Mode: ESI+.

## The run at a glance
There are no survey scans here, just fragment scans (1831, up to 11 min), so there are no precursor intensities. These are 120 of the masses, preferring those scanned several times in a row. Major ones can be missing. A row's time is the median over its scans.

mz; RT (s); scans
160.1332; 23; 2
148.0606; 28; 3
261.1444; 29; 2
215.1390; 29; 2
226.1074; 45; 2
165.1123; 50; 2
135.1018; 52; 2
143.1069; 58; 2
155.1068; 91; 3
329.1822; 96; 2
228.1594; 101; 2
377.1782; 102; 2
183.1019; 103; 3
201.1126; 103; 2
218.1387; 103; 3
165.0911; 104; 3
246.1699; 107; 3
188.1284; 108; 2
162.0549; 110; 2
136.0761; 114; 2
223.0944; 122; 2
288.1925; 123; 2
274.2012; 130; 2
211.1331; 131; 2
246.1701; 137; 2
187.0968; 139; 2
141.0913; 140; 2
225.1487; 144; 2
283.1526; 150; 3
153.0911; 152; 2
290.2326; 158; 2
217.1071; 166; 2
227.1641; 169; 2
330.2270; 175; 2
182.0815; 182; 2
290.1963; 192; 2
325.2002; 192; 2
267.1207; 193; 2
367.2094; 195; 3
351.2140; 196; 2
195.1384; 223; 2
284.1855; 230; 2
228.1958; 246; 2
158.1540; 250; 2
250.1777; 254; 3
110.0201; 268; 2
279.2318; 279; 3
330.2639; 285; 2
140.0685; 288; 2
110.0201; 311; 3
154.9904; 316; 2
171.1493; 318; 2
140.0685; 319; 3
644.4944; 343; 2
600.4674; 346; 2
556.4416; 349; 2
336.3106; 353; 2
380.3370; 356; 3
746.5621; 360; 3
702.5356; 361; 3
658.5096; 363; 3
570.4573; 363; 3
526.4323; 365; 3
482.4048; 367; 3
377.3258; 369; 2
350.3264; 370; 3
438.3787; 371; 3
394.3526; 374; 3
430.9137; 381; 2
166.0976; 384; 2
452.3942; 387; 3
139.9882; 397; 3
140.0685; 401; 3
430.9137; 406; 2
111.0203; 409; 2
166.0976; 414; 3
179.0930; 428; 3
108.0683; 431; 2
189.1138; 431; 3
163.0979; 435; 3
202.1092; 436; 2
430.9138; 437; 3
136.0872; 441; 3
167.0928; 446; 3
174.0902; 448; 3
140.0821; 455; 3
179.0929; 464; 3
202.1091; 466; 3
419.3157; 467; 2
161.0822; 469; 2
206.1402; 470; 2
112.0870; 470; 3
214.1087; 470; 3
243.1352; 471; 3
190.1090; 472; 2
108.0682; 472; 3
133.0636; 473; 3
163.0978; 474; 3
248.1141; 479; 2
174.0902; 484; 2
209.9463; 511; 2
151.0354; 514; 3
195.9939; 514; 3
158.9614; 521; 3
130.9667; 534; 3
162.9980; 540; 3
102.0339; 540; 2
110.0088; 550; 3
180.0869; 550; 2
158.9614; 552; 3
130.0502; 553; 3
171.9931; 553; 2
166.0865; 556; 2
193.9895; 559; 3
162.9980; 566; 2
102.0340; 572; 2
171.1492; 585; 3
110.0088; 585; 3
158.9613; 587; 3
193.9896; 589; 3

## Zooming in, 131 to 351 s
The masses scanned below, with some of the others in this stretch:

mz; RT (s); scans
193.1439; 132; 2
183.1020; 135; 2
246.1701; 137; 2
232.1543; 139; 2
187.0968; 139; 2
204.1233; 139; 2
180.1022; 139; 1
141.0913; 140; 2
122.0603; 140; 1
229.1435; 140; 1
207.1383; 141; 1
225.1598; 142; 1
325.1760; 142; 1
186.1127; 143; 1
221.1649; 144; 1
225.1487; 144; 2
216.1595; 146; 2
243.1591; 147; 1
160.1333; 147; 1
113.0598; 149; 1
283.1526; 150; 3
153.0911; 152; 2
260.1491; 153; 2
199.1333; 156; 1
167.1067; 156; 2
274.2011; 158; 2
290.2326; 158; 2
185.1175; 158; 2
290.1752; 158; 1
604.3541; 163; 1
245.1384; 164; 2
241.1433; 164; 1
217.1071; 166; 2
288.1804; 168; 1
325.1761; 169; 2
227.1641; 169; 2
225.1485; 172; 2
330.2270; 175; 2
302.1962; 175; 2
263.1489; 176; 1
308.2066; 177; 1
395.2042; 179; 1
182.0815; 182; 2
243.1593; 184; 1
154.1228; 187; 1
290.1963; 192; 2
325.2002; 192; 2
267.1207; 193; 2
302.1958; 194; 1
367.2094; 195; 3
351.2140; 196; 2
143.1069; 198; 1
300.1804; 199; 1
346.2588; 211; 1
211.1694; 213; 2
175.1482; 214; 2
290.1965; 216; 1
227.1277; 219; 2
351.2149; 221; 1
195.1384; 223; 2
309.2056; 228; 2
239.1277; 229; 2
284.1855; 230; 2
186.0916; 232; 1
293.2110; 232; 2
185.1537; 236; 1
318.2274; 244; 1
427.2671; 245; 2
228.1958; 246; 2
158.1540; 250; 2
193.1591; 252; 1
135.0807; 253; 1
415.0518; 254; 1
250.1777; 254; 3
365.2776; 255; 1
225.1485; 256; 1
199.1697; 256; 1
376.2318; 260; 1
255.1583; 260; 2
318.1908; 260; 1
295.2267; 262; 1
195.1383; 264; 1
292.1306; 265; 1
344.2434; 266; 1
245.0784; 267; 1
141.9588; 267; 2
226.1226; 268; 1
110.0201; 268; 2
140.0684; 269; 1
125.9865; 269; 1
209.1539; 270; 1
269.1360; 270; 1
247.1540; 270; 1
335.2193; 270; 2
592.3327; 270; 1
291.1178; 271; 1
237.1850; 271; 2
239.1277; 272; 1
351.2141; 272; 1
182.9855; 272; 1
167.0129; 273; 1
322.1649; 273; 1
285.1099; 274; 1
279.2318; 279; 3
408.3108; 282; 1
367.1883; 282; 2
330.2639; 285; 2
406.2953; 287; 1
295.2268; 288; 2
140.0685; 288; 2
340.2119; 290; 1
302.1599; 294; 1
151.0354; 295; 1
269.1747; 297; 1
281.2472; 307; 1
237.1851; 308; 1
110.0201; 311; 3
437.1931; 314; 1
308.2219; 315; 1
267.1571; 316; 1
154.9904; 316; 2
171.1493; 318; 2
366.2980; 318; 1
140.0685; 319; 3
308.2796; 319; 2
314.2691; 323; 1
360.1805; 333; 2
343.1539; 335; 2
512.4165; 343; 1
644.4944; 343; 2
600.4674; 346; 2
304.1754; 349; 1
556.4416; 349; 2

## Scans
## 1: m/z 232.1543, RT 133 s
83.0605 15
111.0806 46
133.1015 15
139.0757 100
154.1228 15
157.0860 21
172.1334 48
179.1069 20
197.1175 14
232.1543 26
The ion is C11H22NO4+.
Peaks:
111.0806 C7H11O+
133.1015 C10H13+
139.0757 C8H11O2+
154.1228 C9H16NO+
157.0860 C8H13O3+
172.1334 C9H18NO2+
179.1069 C11H15O2+
197.1175 C11H17O3+
232.1543 precursor

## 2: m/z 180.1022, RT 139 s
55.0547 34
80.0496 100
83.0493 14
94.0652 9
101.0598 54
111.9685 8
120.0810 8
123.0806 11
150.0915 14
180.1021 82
The ion is C10H14NO2+.
Peaks:
55.0547 C4H7+
80.0496 C5H6N+
83.0493 C5H7O+
94.0652 C6H8N+
101.0598 C5H9O2+
120.0810 C8H10N+
123.0806 C8H11O+
150.0915 C9H12NO+
180.1021 precursor
Possible structures for C10H14NO2 [M]+ (probability):
carboxybutylpyridinium, O=C(O)CCCC[n+]1ccccc1 (0.16)
other (0.84)

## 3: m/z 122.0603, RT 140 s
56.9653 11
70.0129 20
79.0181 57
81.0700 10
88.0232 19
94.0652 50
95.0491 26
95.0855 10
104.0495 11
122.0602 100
The ion is C7H8NO+.
Peaks:
79.0181 C5H3O+
94.0652 C6H8N+
95.0491 C6H7O+
104.0495 C7H6N+
122.0602 precursor
Possible structures (probability):
Benzamide, NC(=O)c1ccccc1 as [M+H]+ (0.09)
Gabaculine, NC1C=CC=C(C(=O)O)C1 as [M+H-H2O]+ (0.07)
NC=C1C=CC=CC1=O as [M+H]+ (0.03)
6-aminocyclohexa-1,3-diene-1-carboxylic acid, NC1CC=CC=C1C(=O)O as [M+H-H2O]+ (0.03)
other (0.78)

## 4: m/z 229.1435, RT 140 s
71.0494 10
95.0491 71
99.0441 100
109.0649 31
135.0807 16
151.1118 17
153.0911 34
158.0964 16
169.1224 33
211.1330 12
C12H21O4+; most likely C12H20O4 as [M+H]+. No structure assigned.
Peaks:
71.0494 C4H7O+
95.0491 C6H7O+
99.0441 C5H7O2+
109.0649 C7H9O+
135.0807 C9H11O+
151.1118 C10H15O+
153.0911 C9H13O2+
169.1224 C10H17O2+
211.1330 C12H19O3+

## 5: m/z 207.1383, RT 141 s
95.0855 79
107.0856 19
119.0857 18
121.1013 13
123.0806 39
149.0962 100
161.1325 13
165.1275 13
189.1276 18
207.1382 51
The ion is C13H19O2+.
Peaks:
95.0855 C7H11+
107.0856 C8H11+
119.0857 C9H11+
121.1013 C9H13+
123.0806 C8H11O+
149.0962 C10H13O+
161.1325 C12H17+
165.1275 C11H17O+
189.1276 C13H17O+
207.1382 precursor
Possible structures for C13H18O2 [M+H]+ (probability):
4-Oxo-b-ionone, CC(=O)C=CC1=C(C)C(=O)CCC1(C)C (0.08)
3,5,5-trimethyl-4-[(E)-3-oxobut-1-enyl]cyclohex-2-en-1-one, CC(=O)C=CC1C(C)=CC(=O)CC1(C)C (0.05)
other (0.87)

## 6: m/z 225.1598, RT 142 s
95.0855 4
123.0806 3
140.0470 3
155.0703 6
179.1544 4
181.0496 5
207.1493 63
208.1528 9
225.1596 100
C12H21N2O2+; most likely C12H20N2O2 as [M+H]+. No structure assigned.
Peaks:
95.0855 C7H11+
123.0806 C8H11O+
179.1544 C11H19N2+
207.1493 C12H19N2O+
225.1596 precursor

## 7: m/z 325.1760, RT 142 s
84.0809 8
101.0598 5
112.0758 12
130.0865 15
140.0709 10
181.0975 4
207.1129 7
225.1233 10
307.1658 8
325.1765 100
Tentative composition C16H25N2O5+.
Peaks:
84.0809 C5H10N+
101.0598 C5H9O2+
112.0758 C6H10NO+
130.0865 C6H12NO2+
140.0709 C7H10NO2+
181.0975 C9H13N2O2+
207.1129 C11H15N2O2+
225.1233 C11H17N2O3+
307.1658 C16H23N2O4+
325.1765 precursor

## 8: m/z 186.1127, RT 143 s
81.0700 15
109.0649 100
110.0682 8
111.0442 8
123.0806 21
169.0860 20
C9H16NO3+; most likely C9H12O3 as [M+NH4]+. No structure assigned.
Peaks:
81.0700 C6H9+
109.0649 C7H9O+
111.0442 C6H7O2+
123.0806 C8H11O+
169.0860 C9H13O3+
Possible structures for C9H12O3 [M+NH4]+ (probability):
3-methyl-2-(3-oxobutyl)-2H-furan-5-one, CC(=O)CCC1OC(=O)C=C1C (0.08)
3,5-dimethyl-5-(2-oxopropyl)furan-2-one, CC(=O)CC1(C)C=C(C)C(=O)O1 (0.03)
other (0.89)

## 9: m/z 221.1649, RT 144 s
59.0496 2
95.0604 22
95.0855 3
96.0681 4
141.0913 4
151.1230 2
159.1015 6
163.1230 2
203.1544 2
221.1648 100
C13H21N2O+; most likely C13H20N2O as [M+H]+. No structure assigned.
Peaks:
59.0496 C3H7O+
95.0604 C5H7N2+
95.0855 C7H11+
151.1230 C9H15N2+
163.1230 C10H15N2+
203.1544 C13H19N2+
221.1648 precursor

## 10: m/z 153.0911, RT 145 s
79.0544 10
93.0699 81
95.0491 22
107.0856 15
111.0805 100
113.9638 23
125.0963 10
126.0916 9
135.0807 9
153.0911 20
The ion is C9H13O2+.
Peaks:
79.0544 C6H7+
93.0699 C7H9+
95.0491 C6H7O+
107.0856 C8H11+
111.0805 C7H11O+
125.0963 C8H13O+
135.0807 C9H11O+
153.0911 precursor

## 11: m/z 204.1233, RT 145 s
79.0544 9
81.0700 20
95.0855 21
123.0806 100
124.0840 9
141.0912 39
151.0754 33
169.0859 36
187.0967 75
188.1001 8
C9H18NO4+; most likely C9H14O4 as [M+NH4]+. No structure assigned.
Peaks:
79.0544 C6H7+
81.0700 C6H9+
95.0855 C7H11+
123.0806 C8H11O+
141.0912 C8H13O2+
151.0754 C9H11O2+
169.0859 C9H13O3+
187.0967 C9H15O4+

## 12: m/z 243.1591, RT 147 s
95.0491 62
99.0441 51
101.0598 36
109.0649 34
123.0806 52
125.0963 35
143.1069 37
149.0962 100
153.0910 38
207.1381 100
The ion is best explained as C13H23O4+.
Peaks:
95.0491 C6H7O+
99.0441 C5H7O2+
101.0598 C5H9O2+
109.0649 C7H9O+
123.0806 C8H11O+
125.0963 C8H13O+
143.1069 C8H15O2+
149.0962 C10H13O+
153.0910 C9H13O2+
207.1381 C13H19O2+

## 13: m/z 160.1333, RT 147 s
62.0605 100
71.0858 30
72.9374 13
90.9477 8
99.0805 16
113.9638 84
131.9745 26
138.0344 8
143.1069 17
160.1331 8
The ion is C8H18NO2+.
Peaks:
62.0605 C2H8NO+
71.0858 C5H11+
99.0805 C6H11O+
143.1069 C8H15O2+
160.1331 precursor

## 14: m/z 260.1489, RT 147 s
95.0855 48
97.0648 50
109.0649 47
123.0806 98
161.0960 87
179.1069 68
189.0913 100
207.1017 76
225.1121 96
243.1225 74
The ion is C12H22NO5+.
Peaks:
95.0855 C7H11+
97.0648 C6H9O+
109.0649 C7H9O+
123.0806 C8H11O+
161.0960 C11H13O+
179.1069 C11H15O2+
189.0913 C12H13O2+
207.1017 C12H15O3+
225.1121 C12H17O4+
243.1225 C12H19O5+

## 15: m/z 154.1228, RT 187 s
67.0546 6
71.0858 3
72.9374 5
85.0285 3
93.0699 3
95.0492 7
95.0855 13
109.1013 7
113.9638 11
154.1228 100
Tentative composition C9H16NO+.
Peaks:
67.0546 C5H7+
71.0858 C5H11+
93.0699 C7H9+
95.0492 C6H7O+
95.0855 C7H11+
109.1013 C8H13+
154.1228 precursor

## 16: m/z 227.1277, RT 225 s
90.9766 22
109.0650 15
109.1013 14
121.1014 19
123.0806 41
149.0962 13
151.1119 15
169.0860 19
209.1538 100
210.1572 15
C12H19O4+; most likely C12H18O4 as [M+H]+. No structure assigned.
Peaks:
109.0650 C7H9O+
109.1013 C8H13+
121.1014 C9H13+
123.0806 C8H11O+
149.0962 C10H13O+
151.1119 C10H15O+
169.0860 C9H13O3+

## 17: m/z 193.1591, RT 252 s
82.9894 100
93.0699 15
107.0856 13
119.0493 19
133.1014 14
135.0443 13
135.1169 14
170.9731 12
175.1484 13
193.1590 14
Tentative composition C13H21O+. This scan alone may not settle the call. Much of the strong signal is not assigned to this ion.

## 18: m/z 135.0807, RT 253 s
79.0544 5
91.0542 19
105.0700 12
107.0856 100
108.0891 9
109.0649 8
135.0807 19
C9H11O+; most likely C9H10O as [M+H]+. No structure assigned.
Peaks:
79.0544 C6H7+
91.0542 C7H7+
105.0700 C8H9+
107.0856 C8H11+
109.0649 C7H9O+
135.0807 precursor
Possible structures for C9H10O [M+H]+ (probability):
3,4-Dimethylbenzaldehyde, Cc1ccc(C=O)cc1C (0.15)
2,4-Dimethylbenzaldehyde, Cc1ccc(C=O)c(C)c1 (0.07)
3,5-Dimethylbenzaldehyde, Cc1cc(C)cc(C=O)c1 (0.04)
other (0.74)

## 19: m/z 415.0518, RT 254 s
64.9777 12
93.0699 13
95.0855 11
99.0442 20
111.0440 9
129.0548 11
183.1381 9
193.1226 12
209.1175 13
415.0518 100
By mass alone: 129.0548 C6H9O3+, 111.0440 C6H7O2+, 99.0442 C5H7O2+, 95.0855 C7H11+, 93.0699 C7H9+.

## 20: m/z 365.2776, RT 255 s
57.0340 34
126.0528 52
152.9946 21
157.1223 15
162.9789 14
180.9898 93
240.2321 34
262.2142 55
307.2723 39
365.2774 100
Tentative composition C19H38N2NaO3+.
Peaks:
57.0340 C3H5O+
126.0528 C4H9NNaO2+
157.1223 C9H17O2+
240.2321 C15H30NO+
262.2142 C15H29NNaO+
307.2723 C17H36N2NaO+
365.2774 precursor

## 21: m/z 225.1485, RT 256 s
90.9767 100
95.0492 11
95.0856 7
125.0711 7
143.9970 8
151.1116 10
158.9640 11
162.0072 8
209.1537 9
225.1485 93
The ion is C13H21O3+. This scan alone may not settle the call.

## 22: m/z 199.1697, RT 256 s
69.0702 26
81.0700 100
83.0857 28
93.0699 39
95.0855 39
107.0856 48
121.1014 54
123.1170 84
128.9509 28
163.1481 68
C12H23O2+; most likely C12H22O2 as [M+H]+. No structure assigned.
Peaks:
69.0702 C5H9+
81.0700 C6H9+
83.0857 C6H11+
93.0699 C7H9+
95.0855 C7H11+
107.0856 C8H11+
121.1014 C9H13+
123.1170 C9H15+
163.1481 C12H19+

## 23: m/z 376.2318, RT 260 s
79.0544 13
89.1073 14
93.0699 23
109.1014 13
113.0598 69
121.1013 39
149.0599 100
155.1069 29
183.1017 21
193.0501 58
By mass alone: 155.1069 C9H15O2+, 121.1013 C9H13+, 113.0598 C6H9O2+, 109.1014 C8H13+, 93.0699 C7H9+, 89.1073 C4H13N2+, 79.0544 C6H7+.

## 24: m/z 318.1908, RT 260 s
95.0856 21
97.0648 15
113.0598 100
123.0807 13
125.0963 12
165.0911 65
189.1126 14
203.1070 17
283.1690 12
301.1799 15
Tentative composition C15H28NO6+.
Peaks:
95.0856 C7H11+
97.0648 C6H9O+
113.0598 C6H9O2+
123.0807 C8H11O+
125.0963 C8H13O+
165.0911 C10H13O2+
189.1126 C9H17O4+
203.1070 C13H15O2+

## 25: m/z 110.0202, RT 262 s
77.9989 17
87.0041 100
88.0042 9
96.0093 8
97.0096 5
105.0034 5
Reads as inorganic or metal-containing ion. This scan alone may not settle the call.

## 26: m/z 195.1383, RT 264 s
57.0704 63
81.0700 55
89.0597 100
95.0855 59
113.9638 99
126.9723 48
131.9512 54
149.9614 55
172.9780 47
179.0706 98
Tentative composition C12H19O2+.
Peaks:
57.0704 C4H9+
81.0700 C6H9+
95.0855 C7H11+

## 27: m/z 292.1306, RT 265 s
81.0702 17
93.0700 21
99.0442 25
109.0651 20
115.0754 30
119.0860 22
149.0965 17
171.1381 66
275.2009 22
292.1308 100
Tentative composition C17H19NNaO2+. Another ion of the same compound would help confirm this.
Peaks:
81.0702 C6H9+
93.0700 C7H9+
99.0442 C5H7O2+
109.0651 C7H9O+
115.0754 C6H11O2+
119.0860 C9H11+
149.0965 C10H13O+
292.1308 precursor

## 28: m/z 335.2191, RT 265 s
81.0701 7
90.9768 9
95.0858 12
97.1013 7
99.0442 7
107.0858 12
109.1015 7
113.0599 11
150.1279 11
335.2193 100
Tentative composition C18H32NaO4+. This scan alone may not settle the call.
Peaks:
81.0701 C6H9+
95.0858 C7H11+
97.1013 C7H13+
99.0442 C5H7O2+
107.0858 C8H11+
109.1015 C8H13+
113.0599 C6H9O2+
335.2193 precursor
Possible structures for C18H32O4 [M+Na]+ (probability):
CCCCCC1OC1CC1OC1CCCCCCCC(=O)O (0.12)
other (0.88)

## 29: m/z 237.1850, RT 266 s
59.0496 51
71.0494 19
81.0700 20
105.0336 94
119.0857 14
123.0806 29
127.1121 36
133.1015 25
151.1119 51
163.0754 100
C15H25O2+; most likely C15H24O2 as [M+H]+. No structure assigned.
Peaks:
59.0496 C3H7O+
71.0494 C4H7O+
81.0700 C6H9+
105.0336 C7H5O+
119.0857 C9H11+
123.0806 C8H11O+
127.1121 C8H15O+
133.1015 C10H13+
151.1119 C10H15O+

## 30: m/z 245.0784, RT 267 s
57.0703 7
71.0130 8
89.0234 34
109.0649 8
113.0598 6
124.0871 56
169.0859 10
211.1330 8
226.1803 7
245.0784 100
The ion is C12H14NaO4+. Likely class: Benzene and substituted derivatives. Another ion of the same compound would help confirm this.
Peaks:
57.0703 C4H9+
71.0130 C3H3O2+
89.0234 C3H5O3+
109.0649 C7H9O+
113.0598 C6H9O2+
169.0859 C9H13O3+
245.0784 precursor

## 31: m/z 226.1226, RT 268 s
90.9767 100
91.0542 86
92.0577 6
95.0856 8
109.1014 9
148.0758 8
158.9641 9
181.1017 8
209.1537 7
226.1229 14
Tentative composition C15H16NO+.

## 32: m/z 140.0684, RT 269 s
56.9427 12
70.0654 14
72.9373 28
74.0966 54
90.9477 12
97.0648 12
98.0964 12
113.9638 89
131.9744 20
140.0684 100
By mass alone: 70.0654 C4H8N+.

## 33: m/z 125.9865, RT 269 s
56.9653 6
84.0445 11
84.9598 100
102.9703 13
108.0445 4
Likely calcium adduct ion: CaC3H4NO2+.

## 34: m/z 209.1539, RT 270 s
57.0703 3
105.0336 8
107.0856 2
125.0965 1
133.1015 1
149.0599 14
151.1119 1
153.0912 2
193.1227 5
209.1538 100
Tentative composition C13H21O2+.
Peaks:
57.0703 C4H9+
105.0336 C7H5O+
107.0856 C8H11+
125.0965 C8H13O+
133.1015 C10H13+
151.1119 C10H15O+
153.0912 C9H13O2+
193.1227 C12H17O2+
209.1538 precursor

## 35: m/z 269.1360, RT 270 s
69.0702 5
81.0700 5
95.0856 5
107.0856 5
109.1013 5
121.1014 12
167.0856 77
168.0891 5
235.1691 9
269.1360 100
Tentative composition C12H22NaO5+.

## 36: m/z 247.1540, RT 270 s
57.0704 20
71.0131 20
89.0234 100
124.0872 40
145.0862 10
Tentatively dibutyl (s)-malate, CCCCOC(=O)CC(O)C(=O)OCCCC (C12H22O5, [M+H]+).
Peaks:
57.0704 C4H9+
71.0131 C3H3O2+
89.0234 C3H5O3+
145.0862 C7H13O3+
Possible structures for C12H22O5 [M+H]+ (probability):
dibutyl (s)-malate, CCCCOC(=O)CC(O)C(=O)OCCCC (0.67)
other (0.33)

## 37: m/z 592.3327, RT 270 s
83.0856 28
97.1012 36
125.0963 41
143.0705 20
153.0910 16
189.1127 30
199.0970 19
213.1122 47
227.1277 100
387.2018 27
Tentative composition C28H50NO12+.
Peaks:
83.0856 C6H11+
97.1012 C7H13+
125.0963 C8H13O+
143.0705 C7H11O3+
153.0910 C9H13O2+
189.1127 C9H17O4+
199.0970 C10H15O4+
213.1122 C11H17O4+
227.1277 C12H19O4+
387.2018 C19H31O8+

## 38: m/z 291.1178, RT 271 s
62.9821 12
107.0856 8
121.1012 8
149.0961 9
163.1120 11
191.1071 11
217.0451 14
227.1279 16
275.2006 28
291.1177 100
Elutes with scan 36, and together they fit one molecule, C12H22O5, as [M+H]+ there and [M+2Na-H]+ here. Without that clue: By mass alone: 163.1120 C11H15O+, 149.0961 C10H13O+, 121.1012 C9H13+, 107.0856 C8H11+.

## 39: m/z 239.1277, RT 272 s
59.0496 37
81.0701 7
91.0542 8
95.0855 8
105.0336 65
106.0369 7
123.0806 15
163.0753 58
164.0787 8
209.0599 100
C13H19O4+; most likely C13H18O4 as [M+H]+. No structure assigned.
Peaks:
59.0496 C3H7O+
81.0701 C6H9+
91.0542 C7H7+
95.0855 C7H11+
105.0336 C7H5O+
123.0806 C8H11O+
163.0753 C10H11O2+

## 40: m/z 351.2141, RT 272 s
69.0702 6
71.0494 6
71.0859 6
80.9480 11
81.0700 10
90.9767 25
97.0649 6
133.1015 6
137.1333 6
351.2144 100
C18H32NaO5+; most likely C18H32O5 as [M+Na]+. No structure assigned. This scan alone may not settle the call.
Peaks:
69.0702 C5H9+
71.0494 C4H7O+
71.0859 C5H11+
81.0700 C6H9+
97.0649 C6H9O+
133.1015 C10H13+
137.1333 C10H17+
351.2144 precursor

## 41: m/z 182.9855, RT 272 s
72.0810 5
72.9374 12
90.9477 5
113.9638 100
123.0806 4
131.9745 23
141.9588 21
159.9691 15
Reads as inorganic or metal-containing ion.

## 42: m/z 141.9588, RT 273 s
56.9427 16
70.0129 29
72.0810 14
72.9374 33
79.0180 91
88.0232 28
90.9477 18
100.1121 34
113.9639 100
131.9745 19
Likely iron adduct ion: FeC3H4NO2+.

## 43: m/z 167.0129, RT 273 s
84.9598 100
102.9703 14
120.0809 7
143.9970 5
Likely calcium adduct ion: CaC5H7N2O2+.

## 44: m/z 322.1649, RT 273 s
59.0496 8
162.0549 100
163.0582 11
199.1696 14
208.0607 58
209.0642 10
Tentative composition C17H24NO5+.
Peaks:
59.0496 C3H7O+
162.0549 C9H8NO2+
208.0607 C10H10NO4+

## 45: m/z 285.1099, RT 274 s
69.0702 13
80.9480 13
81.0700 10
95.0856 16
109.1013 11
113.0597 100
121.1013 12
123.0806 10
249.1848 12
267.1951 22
Appears at about the same time as scan 36, and the two masses fit one molecule, C12H22O5, as [M+H]+ there and [M+K]+ here. Going by this scan only: By mass alone: 123.0806 C8H11O+, 121.1013 C9H13+, 113.0597 C6H9O2+, 109.1013 C8H13+, 95.0856 C7H11+, 81.0700 C6H9+, 69.0702 C5H9+. Candidate ion formulas, none certain: C10H22O7P+, score 0.18.

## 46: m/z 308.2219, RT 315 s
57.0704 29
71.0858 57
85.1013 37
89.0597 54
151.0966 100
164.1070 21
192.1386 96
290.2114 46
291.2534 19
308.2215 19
The ion is C18H30NO3+.
Peaks:
57.0704 C4H9+
71.0858 C5H11+
85.1013 C6H13+
164.1070 C10H14NO+
192.1386 C12H18NO+
290.2114 C18H28NO2+
308.2215 precursor

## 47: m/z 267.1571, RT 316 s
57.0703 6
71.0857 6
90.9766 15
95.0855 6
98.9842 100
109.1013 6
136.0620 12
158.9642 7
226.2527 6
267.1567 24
By mass alone: 136.0620 C5H6N5+, 109.1013 C8H13+, 95.0855 C7H11+, 71.0857 C5H11+, 57.0703 C4H9+.

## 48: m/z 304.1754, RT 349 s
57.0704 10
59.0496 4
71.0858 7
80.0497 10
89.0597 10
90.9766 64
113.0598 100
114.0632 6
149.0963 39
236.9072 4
Tentative composition C14H26NO6+. Likely class: Carboxylic acids and derivatives.
Peaks:
57.0704 C4H9+
59.0496 C3H7O+
71.0858 C5H11+
80.0497 C5H6N+
89.0597 C4H9O2+
113.0598 C6H9O2+
149.0963 C10H13O+

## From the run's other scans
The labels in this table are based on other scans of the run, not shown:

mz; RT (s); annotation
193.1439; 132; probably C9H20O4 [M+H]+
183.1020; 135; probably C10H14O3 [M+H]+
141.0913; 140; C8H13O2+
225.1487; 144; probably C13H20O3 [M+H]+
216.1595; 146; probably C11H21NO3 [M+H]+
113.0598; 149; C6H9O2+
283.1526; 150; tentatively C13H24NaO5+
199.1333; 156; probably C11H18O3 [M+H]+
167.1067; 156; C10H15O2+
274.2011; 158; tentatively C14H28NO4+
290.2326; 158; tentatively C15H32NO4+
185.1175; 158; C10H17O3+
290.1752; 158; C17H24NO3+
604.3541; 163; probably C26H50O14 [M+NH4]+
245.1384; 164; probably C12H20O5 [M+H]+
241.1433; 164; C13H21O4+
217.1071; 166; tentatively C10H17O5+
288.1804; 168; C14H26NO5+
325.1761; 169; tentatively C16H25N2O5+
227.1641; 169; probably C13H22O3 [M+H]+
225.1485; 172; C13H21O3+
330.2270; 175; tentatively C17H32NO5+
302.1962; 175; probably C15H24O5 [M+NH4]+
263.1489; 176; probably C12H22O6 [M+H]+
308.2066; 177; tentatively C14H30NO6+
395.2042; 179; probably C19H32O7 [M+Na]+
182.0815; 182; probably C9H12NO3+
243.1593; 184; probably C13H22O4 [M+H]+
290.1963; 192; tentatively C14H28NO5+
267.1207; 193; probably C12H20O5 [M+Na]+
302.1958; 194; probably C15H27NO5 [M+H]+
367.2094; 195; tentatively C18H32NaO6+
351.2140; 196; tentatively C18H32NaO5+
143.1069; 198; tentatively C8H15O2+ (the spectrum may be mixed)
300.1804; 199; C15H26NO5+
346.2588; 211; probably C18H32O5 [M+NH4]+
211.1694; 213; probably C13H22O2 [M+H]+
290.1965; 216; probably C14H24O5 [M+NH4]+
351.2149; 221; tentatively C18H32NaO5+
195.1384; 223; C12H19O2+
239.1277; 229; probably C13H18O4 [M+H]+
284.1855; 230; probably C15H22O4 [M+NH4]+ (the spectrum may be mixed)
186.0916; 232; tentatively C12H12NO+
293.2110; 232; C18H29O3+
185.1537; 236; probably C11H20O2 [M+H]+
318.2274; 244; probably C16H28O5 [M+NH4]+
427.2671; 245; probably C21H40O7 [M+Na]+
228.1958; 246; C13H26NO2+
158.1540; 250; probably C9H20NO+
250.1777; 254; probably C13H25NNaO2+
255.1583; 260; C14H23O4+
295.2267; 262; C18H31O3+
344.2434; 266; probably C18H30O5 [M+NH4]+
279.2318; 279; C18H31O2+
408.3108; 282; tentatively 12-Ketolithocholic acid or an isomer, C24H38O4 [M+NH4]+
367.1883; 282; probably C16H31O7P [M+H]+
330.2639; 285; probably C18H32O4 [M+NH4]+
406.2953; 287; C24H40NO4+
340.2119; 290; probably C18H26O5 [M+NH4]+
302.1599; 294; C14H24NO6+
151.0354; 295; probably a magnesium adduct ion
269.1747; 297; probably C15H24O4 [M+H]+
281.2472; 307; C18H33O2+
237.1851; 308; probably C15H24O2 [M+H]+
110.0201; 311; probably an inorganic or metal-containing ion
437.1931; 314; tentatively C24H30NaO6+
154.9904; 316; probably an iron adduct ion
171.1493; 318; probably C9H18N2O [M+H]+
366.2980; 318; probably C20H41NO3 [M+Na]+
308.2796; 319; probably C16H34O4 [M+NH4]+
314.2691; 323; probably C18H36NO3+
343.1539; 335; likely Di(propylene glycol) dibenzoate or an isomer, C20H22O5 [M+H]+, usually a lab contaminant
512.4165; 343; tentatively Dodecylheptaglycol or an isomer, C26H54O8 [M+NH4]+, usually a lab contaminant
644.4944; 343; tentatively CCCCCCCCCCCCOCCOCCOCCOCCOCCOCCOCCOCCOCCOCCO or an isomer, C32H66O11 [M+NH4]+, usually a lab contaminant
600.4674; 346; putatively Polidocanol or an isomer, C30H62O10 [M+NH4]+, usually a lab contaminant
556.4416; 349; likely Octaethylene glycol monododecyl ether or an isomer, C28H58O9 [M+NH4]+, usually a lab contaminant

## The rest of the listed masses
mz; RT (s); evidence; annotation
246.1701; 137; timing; probably [M+NH4]+ of the molecule that gives 229.1435 (C12H20O4)
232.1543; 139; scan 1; C11H22NO4+
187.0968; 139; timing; probably [M+H]+ of the molecule that gives 204.1233 (C9H14O4)
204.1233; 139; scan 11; probably C9H14O4 [M+NH4]+
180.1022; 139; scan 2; C10H14NO2+
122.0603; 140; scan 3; C7H8NO+
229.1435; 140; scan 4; probably C12H20O4 [M+H]+
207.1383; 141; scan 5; C13H19O2+
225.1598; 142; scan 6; probably C12H20N2O2 [M+H]+
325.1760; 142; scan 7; tentatively C16H25N2O5+
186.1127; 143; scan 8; probably C9H12O3 [M+NH4]+
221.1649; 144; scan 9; probably C13H20N2O [M+H]+
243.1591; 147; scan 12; C13H23O4+
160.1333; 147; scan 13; C8H18NO2+
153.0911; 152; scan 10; C9H13O2+
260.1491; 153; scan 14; C12H22NO5+
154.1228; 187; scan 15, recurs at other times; tentatively C9H16NO+ (perhaps background, or a peak's tail)
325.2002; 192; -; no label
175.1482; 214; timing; probably [M+H-2H2O]+ of the molecule that gives 211.1694 (C13H22O2)
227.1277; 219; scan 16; probably C12H18O4 [M+H]+
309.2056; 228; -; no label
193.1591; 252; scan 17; tentatively C13H21O+ (the spectrum may be mixed)
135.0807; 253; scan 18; probably C9H10O [M+H]+
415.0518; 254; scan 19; no label
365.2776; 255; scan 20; tentatively C19H38N2NaO3+
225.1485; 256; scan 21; probably C13H21O3+
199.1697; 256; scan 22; probably C12H22O2 [M+H]+
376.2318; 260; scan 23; no label
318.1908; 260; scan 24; tentatively C15H28NO6+
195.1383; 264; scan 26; tentatively C12H19O2+
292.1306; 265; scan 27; tentatively C17H19NNaO2+
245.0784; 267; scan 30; probably C12H14NaO4+
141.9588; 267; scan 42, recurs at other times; probably an iron adduct ion (perhaps background, or a peak's tail)
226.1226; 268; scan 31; tentatively C15H16NO+
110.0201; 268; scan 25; probably an inorganic or metal-containing ion
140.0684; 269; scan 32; no label
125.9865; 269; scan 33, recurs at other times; probably a calcium adduct ion (perhaps background, or a peak's tail)
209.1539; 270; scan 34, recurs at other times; tentatively C13H21O2+ (perhaps background, or a peak's tail)
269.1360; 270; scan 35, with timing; probably [M+Na]+ of the molecule that gives 247.1540 (tentatively dibutyl (s)-malate), usually a lab contaminant
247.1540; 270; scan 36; tentatively dibutyl (s)-malate, C12H22O5 [M+H]+, usually a lab contaminant
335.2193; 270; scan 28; tentatively C18H32NaO4+
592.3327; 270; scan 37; tentatively C28H50NO12+
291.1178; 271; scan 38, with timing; probably [M+2Na-H]+ of the molecule that gives 247.1540 (tentatively dibutyl (s)-malate), usually a lab contaminant
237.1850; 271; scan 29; probably C15H24O2 [M+H]+
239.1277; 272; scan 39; probably C13H18O4 [M+H]+
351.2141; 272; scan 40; probably C18H32O5 [M+Na]+
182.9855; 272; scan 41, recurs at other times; probably an inorganic or metal-containing ion (perhaps background, or a peak's tail)
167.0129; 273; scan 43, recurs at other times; probably a calcium adduct ion (perhaps background, or a peak's tail)
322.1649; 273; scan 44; tentatively C17H24NO5+
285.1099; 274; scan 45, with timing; probably [M+K]+ of the molecule that gives 247.1540 (tentatively dibutyl (s)-malate), usually a lab contaminant
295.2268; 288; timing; probably [M+H-H2O]+ of the molecule that gives 330.2639 (C18H32O4)
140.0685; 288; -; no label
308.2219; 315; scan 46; C18H30NO3+
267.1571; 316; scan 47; no label
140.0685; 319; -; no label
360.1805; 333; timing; probably [M+NH4]+ of the molecule that gives 343.1539 (likely Di(propylene glycol) dibenzoate or an isomer), usually a lab contaminant
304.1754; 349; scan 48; tentatively C14H26NO6+

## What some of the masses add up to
- At 139 s, 2 masses probably come from one molecule, C9H14O4: 204.1233 [M+NH4]+ and 187.0968 [M+H]+.
- At 140 s, 2 masses probably come from one molecule, C12H20O4: 229.1435 [M+H]+ and 246.1701 [M+NH4]+.
- At 213 s, 2 masses probably come from one molecule, C13H22O2: 211.1694 [M+H]+ and 175.1482 [M+H-2H2O]+.
- At 270 s, 4 masses probably come from one molecule, tentatively dibutyl (s)-malate (C12H22O5), usually a lab contaminant: 247.1540 [M+H]+, 269.1360 [M+Na]+, 285.1099 [M+K]+ and 291.1178 [M+2Na-H]+.
- At 285 s, 2 masses probably come from one molecule, C18H32O4: 330.2639 [M+NH4]+ and 295.2268 [M+H-H2O]+.
- At 335 s, 2 masses probably come from one molecule, likely Di(propylene glycol) dibenzoate or an isomer (C20H22O5), usually a lab contaminant: 343.1539 [M+H]+ and 360.1805 [M+NH4]+.